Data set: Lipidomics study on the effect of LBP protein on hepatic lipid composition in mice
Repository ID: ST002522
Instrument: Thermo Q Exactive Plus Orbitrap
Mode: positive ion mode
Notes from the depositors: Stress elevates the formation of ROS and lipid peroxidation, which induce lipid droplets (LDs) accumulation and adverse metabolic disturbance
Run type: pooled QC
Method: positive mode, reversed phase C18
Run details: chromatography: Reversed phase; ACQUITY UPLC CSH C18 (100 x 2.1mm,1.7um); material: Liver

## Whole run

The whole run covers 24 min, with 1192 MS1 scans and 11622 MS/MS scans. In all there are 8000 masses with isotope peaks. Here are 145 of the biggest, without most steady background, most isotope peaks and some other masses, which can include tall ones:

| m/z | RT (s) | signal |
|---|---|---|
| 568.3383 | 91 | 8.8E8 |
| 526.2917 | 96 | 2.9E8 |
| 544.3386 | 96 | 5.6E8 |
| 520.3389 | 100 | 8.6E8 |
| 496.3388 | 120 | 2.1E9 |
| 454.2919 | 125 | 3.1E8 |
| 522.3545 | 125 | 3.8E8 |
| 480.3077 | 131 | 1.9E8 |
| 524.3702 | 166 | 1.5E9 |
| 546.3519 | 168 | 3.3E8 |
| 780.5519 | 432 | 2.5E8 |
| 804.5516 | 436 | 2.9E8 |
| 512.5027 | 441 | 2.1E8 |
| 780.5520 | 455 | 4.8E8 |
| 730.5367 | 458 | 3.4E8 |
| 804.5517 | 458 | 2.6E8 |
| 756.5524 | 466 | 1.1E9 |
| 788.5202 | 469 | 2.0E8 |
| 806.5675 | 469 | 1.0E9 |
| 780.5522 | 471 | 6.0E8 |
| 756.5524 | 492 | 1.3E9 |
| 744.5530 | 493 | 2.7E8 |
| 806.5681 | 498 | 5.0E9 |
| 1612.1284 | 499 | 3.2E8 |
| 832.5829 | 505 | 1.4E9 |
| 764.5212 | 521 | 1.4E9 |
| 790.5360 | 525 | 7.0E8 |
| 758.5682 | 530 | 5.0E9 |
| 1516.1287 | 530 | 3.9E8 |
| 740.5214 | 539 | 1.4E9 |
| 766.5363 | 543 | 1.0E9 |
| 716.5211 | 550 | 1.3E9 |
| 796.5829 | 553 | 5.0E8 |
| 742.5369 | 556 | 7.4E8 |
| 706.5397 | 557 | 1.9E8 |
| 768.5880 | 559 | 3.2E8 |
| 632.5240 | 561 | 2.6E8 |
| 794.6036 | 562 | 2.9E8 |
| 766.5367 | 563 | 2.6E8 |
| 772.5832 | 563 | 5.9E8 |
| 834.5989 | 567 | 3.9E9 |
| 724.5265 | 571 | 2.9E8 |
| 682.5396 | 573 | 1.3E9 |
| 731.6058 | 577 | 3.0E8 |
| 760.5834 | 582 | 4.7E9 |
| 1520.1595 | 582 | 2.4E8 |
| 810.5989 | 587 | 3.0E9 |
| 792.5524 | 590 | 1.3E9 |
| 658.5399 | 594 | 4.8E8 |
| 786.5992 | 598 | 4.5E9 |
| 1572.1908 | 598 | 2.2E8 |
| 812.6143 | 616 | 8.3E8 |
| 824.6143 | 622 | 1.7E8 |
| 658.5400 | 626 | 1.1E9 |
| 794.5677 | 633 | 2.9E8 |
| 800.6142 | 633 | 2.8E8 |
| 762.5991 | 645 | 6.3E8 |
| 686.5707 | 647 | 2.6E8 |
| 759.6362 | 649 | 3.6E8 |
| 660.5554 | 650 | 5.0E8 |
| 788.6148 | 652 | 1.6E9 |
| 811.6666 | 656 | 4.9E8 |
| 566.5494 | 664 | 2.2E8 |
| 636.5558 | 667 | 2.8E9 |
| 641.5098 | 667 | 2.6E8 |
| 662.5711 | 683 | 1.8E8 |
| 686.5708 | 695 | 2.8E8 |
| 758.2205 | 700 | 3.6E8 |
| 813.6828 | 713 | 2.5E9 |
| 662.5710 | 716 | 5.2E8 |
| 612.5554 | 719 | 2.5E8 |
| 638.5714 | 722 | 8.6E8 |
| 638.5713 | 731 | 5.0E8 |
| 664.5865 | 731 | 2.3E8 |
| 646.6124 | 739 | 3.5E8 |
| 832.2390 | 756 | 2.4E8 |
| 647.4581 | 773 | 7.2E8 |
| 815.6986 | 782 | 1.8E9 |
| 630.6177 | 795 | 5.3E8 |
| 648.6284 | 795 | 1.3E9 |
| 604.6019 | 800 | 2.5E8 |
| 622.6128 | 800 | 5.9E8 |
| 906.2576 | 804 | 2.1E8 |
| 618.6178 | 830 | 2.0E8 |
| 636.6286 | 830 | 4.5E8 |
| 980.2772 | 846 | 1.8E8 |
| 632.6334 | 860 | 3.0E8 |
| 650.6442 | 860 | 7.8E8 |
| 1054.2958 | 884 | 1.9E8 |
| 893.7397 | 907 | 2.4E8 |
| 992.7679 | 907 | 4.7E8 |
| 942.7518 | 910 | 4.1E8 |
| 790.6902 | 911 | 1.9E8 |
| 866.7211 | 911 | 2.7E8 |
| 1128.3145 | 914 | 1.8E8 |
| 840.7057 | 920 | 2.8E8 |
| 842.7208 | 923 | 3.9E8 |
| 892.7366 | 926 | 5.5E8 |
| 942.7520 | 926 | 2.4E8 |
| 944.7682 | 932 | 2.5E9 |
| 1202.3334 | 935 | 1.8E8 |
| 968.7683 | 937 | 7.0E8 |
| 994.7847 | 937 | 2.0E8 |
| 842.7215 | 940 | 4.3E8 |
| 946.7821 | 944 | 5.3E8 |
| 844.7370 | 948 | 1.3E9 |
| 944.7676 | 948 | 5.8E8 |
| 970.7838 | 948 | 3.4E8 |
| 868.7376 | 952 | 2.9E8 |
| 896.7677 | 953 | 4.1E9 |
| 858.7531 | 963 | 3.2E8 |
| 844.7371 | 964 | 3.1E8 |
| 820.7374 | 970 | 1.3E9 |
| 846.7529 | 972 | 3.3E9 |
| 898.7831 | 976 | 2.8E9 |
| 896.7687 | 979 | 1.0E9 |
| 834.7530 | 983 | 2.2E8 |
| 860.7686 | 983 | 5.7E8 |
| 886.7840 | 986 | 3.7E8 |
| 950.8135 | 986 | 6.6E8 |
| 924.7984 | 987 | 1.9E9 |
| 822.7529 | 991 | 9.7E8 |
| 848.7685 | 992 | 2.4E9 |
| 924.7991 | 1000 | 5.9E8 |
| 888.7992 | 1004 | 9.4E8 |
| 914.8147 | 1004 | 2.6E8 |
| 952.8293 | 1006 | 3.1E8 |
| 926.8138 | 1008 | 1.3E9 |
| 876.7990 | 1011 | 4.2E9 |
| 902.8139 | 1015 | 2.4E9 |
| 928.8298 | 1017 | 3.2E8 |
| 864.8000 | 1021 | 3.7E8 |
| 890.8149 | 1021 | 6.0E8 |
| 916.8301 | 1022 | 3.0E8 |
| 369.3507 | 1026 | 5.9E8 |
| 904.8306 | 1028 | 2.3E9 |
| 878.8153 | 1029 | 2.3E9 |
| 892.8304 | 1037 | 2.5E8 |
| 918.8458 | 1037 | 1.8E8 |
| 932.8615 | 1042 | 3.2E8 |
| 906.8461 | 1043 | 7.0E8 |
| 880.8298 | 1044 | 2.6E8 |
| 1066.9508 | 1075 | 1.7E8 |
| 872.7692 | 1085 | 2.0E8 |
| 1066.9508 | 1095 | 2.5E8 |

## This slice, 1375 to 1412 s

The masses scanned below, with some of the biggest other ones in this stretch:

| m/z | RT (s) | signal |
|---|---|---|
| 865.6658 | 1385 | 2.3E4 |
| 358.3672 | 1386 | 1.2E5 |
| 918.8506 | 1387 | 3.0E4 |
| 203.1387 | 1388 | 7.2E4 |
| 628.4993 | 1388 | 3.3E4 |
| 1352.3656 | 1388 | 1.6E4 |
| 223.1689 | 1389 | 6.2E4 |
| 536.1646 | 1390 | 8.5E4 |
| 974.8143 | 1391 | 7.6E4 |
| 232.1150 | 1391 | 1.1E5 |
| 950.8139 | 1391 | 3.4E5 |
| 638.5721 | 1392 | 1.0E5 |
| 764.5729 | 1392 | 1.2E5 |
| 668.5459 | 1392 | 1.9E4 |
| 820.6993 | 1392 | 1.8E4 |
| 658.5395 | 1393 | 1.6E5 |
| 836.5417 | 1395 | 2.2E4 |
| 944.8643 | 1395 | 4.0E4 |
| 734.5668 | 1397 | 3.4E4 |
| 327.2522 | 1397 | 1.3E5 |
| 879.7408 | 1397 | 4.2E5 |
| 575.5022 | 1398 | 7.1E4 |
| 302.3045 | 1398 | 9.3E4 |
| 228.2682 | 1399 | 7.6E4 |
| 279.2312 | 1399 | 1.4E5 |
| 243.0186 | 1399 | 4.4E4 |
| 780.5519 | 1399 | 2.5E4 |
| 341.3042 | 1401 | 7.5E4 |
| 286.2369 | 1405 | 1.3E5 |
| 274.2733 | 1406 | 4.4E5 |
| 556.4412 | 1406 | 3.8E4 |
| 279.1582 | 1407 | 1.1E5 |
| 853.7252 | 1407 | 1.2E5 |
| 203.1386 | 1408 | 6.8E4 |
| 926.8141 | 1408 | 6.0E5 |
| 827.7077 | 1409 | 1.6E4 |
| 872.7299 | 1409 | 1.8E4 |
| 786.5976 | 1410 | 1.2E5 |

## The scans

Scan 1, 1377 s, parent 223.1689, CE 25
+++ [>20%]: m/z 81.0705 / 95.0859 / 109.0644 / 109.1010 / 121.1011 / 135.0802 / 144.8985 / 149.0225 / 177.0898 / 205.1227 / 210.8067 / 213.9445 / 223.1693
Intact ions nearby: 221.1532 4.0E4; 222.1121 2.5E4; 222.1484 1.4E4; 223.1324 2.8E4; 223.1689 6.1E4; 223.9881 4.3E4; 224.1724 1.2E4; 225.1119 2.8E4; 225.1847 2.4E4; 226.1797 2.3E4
Composition C14H23O2+; not identified further.
Possible structures for C14H22O2 [M+H]+ (probability):
  Rishitin, C=C(C)C1CCC2=C(C1)C(C)C(O)C(O)C2: 32%
  C=C1CCC2C(C)(C)C1C1(O)CCCC21O: 3%
  other: 65%
Assigned peaks:
  81.0705 C6H9+
  95.0859 C7H11+
  109.0644 C7H9O+
  109.1010 C8H13+
  121.1011 C9H13+
  135.0802 C9H11O+
  223.1693 C14H23O2+ (precursor)

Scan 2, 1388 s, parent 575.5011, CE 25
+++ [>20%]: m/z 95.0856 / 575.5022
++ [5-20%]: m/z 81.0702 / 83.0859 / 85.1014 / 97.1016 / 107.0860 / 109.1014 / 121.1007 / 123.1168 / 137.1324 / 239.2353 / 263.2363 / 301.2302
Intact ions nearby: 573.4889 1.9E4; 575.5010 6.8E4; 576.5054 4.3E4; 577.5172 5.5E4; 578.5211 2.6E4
Ion C37H67O4+, likely [M+H-H2O]+ of C37H68O5; structure open. Likely class: Glycerolipids.
Assigned peaks:
  81.0702 C6H9+
  83.0859 C6H11+
  85.1014 C6H13+
  95.0856 C7H11+
  97.1016 C7H13+
  107.0860 C8H11+
  109.1014 C8H13+
  121.1007 C9H13+
  123.1168 C9H15+
  137.1324 C10H17+
  263.2363 C18H31O+
  575.5022 C37H67O4+ (precursor)

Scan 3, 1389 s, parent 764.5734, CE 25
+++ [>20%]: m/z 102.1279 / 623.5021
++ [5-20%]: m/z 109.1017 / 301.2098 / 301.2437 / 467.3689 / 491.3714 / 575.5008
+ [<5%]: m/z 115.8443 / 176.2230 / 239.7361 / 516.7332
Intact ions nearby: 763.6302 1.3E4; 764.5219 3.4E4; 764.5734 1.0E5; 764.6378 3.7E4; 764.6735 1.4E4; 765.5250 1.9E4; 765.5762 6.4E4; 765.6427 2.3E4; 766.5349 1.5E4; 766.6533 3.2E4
By mass alone: 109.1017 C8H13+, 102.1279 C6H16N+.

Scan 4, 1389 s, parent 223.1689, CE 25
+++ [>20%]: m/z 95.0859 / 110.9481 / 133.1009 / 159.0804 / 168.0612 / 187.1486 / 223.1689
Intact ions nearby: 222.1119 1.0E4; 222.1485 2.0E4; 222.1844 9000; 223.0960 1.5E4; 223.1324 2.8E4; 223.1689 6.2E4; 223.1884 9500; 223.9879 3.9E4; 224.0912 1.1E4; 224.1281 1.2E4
Tentative composition C14H23O2+.
Possible structures for C14H22O2 [M+H]+ (probability):
  CC(C)C1CCC23OC(CCC2=O)CC13C: 16%
  CC1(O)CCC2CCC(=O)C3C(C21)C3(C)C: 12%
  CC1(C)CCCC2C3CC(=O)OC3CCC21: 9%
  other: 63%
Assigned peaks:
  95.0859 C7H11+
  133.1009 C10H13+
  187.1486 C14H19+
  223.1689 C14H23O2+ (precursor)

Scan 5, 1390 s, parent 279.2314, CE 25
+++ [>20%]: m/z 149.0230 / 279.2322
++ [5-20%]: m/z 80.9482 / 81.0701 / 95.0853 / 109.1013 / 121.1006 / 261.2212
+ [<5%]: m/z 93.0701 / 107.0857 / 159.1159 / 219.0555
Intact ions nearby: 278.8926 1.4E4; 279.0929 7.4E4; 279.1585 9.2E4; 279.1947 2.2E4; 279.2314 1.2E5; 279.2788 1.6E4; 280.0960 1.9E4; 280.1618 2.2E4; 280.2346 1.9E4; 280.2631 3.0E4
Composition C18H31O2+; not identified further. The spectrum may be mixed.

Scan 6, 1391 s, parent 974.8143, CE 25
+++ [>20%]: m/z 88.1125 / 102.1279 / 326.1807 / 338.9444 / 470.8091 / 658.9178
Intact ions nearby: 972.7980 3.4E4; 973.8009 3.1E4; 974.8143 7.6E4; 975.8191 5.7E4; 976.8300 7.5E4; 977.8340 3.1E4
Tentative composition C63H108NO6+.

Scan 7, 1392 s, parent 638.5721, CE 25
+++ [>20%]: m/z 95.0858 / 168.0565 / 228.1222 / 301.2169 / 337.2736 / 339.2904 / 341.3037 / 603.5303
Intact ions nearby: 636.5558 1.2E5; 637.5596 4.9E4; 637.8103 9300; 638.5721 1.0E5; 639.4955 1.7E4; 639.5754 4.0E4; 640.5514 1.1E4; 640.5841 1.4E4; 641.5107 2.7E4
Composition C39H76NO5+; not identified further.

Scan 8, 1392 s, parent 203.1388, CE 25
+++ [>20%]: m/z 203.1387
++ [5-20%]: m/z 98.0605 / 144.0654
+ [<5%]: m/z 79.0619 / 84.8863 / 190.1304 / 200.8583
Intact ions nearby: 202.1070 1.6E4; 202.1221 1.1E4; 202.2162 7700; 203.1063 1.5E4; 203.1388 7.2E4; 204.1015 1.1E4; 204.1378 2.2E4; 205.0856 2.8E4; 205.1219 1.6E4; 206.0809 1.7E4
Tentative composition C9H19N2O3+.
Assigned peaks:
  98.0605 C5H8NO+
  144.0654 C6H10NO3+
  203.1387 C9H19N2O3+ (precursor)

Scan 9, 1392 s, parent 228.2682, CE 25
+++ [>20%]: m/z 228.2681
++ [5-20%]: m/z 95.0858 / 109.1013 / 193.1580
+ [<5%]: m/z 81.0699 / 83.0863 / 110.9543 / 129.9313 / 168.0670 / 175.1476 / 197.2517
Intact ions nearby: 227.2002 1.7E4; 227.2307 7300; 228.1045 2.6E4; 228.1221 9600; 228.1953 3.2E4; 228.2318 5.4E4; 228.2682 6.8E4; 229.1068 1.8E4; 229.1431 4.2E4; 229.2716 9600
Tentative composition C15H34N+. The spectrum may be mixed.

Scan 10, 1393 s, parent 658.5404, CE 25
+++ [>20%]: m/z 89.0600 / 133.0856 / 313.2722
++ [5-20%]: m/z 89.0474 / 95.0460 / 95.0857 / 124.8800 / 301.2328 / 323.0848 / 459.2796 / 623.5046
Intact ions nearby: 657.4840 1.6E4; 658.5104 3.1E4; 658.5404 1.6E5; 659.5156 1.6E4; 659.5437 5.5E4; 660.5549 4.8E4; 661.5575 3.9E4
Composition C41H72NO5+; not identified further. This scan alone may not settle the call.

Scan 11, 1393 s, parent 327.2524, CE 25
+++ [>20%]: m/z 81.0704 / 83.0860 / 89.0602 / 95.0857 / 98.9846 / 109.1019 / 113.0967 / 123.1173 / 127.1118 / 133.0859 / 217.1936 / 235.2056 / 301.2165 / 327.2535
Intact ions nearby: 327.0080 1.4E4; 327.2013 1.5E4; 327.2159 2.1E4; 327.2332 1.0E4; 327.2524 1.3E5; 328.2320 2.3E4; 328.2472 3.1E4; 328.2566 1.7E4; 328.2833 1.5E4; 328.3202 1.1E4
Tentative composition C19H35O4+.
Assigned peaks:
  81.0704 C6H9+
  83.0860 C6H11+
  95.0857 C7H11+
  109.1019 C8H13+
  113.0967 C7H13O+
  123.1173 C9H15+
  127.1118 C8H15O+
  235.2056 C16H27O+
  327.2535 C19H35O4+ (precursor)

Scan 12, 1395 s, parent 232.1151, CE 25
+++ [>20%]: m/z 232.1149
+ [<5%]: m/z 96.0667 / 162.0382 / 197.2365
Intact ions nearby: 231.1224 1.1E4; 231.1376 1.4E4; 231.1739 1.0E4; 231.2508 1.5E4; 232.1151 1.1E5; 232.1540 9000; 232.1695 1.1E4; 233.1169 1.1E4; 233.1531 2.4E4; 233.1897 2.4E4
Tentative composition C8H19NNaO5+. This ion alone may not settle the call.

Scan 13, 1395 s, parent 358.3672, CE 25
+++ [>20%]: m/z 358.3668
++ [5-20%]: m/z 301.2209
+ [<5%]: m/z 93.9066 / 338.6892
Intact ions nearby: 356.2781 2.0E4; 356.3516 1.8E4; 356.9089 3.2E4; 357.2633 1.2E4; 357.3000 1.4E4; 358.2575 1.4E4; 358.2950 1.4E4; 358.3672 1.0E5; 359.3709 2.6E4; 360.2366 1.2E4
Tentative composition C22H48NO2+.

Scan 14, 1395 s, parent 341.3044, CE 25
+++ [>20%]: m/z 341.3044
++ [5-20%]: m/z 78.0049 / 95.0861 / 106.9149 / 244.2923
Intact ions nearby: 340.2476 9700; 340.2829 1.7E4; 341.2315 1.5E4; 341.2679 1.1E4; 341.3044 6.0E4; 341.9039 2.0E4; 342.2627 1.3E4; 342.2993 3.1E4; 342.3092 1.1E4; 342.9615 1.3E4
Tentative composition C21H41O3+. May be an in-source fragment.

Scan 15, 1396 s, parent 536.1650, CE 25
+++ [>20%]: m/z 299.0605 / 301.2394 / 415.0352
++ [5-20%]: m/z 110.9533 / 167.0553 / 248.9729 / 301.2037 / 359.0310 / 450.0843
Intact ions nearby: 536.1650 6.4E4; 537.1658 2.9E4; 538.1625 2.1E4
Likely siloxane background ion.

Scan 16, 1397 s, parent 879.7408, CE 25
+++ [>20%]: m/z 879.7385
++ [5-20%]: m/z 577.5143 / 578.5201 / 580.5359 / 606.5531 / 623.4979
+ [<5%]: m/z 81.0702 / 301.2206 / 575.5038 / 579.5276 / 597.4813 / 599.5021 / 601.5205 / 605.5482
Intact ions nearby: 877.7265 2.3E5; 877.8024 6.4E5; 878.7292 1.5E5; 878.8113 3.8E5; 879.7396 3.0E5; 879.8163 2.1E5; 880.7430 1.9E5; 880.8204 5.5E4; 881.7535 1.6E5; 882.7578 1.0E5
By mass alone: 81.0702 C6H9+.

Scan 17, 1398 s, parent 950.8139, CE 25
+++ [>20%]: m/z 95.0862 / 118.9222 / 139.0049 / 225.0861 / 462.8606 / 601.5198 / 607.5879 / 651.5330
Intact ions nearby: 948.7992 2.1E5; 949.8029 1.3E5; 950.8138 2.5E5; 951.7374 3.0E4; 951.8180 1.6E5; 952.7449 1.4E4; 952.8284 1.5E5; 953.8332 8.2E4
Ion C61H108NO6+, likely [M+NH4]+ of C61H104O6; structure open.

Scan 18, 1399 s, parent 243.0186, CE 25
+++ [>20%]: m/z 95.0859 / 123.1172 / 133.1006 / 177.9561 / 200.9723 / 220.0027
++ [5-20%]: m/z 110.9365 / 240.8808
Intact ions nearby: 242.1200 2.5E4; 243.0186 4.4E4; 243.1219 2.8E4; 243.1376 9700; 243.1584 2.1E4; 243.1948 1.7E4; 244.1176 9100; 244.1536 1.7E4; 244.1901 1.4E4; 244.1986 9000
Neutral losses: C3H6 to 200.9723. The spectrum may be mixed.

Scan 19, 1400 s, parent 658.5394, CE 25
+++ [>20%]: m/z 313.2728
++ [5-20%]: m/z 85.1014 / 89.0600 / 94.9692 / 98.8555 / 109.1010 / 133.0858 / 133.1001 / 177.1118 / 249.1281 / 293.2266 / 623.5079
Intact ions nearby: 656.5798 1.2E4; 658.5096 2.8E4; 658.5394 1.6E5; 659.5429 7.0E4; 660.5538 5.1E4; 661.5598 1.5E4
Composition C41H72NO5+; not identified further.

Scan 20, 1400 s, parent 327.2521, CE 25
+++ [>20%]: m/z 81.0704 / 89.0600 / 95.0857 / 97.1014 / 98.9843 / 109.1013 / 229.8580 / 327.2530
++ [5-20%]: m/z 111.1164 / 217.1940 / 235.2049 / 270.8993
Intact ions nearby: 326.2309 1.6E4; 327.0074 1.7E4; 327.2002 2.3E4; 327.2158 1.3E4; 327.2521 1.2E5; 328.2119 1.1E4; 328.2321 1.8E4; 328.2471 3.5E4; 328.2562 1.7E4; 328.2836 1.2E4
Tentative composition C19H35O4+.
Assigned peaks:
  81.0704 C6H9+
  95.0857 C7H11+
  97.1014 C7H13+
  109.1013 C8H13+
  111.1164 C8H15+
  327.2530 C19H35O4+ (precursor)

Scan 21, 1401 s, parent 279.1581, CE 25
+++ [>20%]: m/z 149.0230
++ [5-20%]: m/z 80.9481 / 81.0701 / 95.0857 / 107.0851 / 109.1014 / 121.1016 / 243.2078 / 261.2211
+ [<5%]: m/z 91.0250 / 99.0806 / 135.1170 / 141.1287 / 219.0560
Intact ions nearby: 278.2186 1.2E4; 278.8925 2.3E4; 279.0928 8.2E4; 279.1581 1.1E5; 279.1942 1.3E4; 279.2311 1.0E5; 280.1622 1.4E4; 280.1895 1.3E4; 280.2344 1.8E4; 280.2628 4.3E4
Ion C16H23O4+, likely [M+H]+ of C16H22O4; structure open. This scan alone may not settle the call. The spectrum may be mixed.
Assigned peaks:
  81.0701 C6H9+
  95.0857 C7H11+
  99.0806 C6H11O+
  107.0851 C8H11+
  109.1014 C8H13+
  121.1016 C9H13+
  135.1170 C10H15+
  149.0230 C8H5O3+

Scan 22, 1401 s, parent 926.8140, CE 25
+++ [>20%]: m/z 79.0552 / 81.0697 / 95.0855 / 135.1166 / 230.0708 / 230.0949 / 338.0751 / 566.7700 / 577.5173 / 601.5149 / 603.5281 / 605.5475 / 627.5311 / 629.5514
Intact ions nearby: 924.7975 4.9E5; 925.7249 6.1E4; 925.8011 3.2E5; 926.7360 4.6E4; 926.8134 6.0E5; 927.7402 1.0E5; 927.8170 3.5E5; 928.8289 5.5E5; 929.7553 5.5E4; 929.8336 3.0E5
Composition C59H108NO6+; not identified further.

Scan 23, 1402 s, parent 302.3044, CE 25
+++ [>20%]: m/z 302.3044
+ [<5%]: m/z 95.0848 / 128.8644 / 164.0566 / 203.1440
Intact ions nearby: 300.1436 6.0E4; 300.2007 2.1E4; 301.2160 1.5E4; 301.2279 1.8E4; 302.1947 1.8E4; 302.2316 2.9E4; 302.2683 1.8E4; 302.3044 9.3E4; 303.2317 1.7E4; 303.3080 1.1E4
Composition C18H40NO2+; not identified further. This scan alone may not settle the call.

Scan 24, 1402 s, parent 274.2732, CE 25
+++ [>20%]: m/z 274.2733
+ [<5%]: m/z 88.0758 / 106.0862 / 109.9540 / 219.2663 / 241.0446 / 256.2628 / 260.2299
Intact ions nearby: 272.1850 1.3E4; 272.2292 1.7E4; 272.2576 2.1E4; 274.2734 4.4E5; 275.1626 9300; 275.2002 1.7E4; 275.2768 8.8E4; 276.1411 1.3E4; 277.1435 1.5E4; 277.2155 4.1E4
Composition C16H36NO2+; not identified further.

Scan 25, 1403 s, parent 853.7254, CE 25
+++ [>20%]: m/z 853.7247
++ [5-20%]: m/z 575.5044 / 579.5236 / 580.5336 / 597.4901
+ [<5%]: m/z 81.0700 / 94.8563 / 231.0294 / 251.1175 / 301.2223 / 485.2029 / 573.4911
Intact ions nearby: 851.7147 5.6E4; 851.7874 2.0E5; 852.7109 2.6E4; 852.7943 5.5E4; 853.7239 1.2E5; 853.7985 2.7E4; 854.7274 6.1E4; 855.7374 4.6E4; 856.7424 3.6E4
Tentative composition C53H98NaO6+.

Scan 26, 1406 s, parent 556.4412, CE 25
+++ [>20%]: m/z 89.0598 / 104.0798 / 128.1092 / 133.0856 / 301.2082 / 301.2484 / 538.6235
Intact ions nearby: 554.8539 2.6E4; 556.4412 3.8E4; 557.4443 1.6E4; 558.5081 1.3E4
Ion C28H62NO9+, likely [M+NH4]+ of C28H58O9; structure open. Much of the strong signal is not assigned to this ion.

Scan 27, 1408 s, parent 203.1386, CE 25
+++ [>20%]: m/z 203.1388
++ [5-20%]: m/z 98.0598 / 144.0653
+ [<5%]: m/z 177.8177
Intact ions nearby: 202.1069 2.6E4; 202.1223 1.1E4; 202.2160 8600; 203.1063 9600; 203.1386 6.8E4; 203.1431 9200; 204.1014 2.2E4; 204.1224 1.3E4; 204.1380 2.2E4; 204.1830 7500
Composition C9H19N2O3+; not identified further.
Assigned peaks:
  98.0598 C5H8NO+
  144.0653 C6H10NO3+
  203.1388 C9H19N2O3+ (precursor)

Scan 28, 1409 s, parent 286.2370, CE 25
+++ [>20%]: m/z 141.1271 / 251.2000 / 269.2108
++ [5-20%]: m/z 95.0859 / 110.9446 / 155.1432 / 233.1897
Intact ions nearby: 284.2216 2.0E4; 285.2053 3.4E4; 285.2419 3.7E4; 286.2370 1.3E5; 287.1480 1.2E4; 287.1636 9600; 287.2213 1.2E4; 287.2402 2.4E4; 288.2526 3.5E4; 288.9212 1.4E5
Ion C16H32NO3+, likely [M+NH4]+ of C16H28O3; structure open.
Assigned peaks:
  95.0859 C7H11+
  141.1271 C9H17O+
  155.1432 C10H19O+
  233.1897 C16H25O+
  251.2000 C16H27O2+
  269.2108 C16H29O3+

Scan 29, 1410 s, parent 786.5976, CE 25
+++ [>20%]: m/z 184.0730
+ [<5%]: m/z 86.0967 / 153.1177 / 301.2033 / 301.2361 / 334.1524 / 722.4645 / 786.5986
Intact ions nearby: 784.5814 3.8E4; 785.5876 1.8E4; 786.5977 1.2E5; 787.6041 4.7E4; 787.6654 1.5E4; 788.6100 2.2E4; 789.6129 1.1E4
Lipid: PC 36:2 (C44H84NO8P, [M+H]+).
Assigned peaks:
  184.0730 C5H15NO4P+
  786.5986 C44H85NO8P+ (precursor)

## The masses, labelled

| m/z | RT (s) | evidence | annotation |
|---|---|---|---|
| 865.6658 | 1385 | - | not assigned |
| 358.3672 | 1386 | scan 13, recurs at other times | tentatively C22H48NO2+ (perhaps background, or a peak's tail) |
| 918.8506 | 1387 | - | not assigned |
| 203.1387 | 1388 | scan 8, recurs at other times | tentatively C9H19N2O3+ (perhaps background, or a peak's tail) |
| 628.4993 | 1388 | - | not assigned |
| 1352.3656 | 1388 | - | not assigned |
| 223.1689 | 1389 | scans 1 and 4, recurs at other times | C14H23O2+ (perhaps background, or a peak's tail) |
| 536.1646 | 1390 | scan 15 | probably a siloxane background ion |
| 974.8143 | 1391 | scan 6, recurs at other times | tentatively C63H108NO6+ (perhaps background, or a peak's tail) |
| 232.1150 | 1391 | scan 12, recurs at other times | tentatively C8H19NNaO5+ (perhaps background, or a peak's tail) |
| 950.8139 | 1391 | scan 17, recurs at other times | probably C61H104O6 [M+NH4]+ (perhaps background, or a peak's tail) |
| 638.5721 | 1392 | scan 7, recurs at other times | probably C39H76NO5+ (perhaps background, or a peak's tail) |
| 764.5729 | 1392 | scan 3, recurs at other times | not assigned (perhaps background, or a peak's tail) |
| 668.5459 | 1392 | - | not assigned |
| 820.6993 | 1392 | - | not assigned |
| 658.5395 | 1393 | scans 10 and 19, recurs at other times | probably C41H72NO5+ (perhaps background, or a peak's tail) |
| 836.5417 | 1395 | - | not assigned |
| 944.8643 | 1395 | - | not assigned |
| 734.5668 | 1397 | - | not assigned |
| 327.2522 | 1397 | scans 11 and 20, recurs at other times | tentatively C19H35O4+ (perhaps background, or a peak's tail) |
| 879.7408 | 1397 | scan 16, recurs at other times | not assigned (perhaps background, or a peak's tail) |
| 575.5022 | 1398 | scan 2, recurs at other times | probably C37H68O5 [M+H-H2O]+ (perhaps background, or a peak's tail) |
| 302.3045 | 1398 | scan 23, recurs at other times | probably C18H40NO2+ (perhaps background, or a peak's tail) |
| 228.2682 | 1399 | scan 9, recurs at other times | tentatively C15H34N+ (the spectrum may be mixed) (perhaps background, or a peak's tail) |
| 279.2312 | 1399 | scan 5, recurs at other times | probably C18H31O2+ (the spectrum may be mixed) (perhaps background, or a peak's tail) |
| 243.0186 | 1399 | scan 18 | not assigned |
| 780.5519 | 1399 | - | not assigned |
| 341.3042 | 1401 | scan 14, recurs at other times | tentatively C21H41O3+ (perhaps background, or a peak's tail) |
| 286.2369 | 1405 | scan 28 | probably C16H28O3 [M+NH4]+ |
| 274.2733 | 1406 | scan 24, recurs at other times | probably C16H36NO2+ (perhaps background, or a peak's tail) |
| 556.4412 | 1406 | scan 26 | probably C28H58O9 [M+NH4]+ (the spectrum may be mixed) |
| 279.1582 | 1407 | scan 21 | probably C16H22O4 [M+H]+ (the spectrum may be mixed) |
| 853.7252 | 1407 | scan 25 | tentatively C53H98NaO6+ |
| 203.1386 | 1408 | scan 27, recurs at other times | C9H19N2O3+ (perhaps background, or a peak's tail) |
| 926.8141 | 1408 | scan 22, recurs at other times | probably C59H108NO6+ (perhaps background, or a peak's tail) |
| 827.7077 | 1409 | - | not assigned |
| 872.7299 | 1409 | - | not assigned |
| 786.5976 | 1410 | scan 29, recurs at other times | PC 36:2, C44H84NO8P [M+H]+ (perhaps background, or a peak's tail) |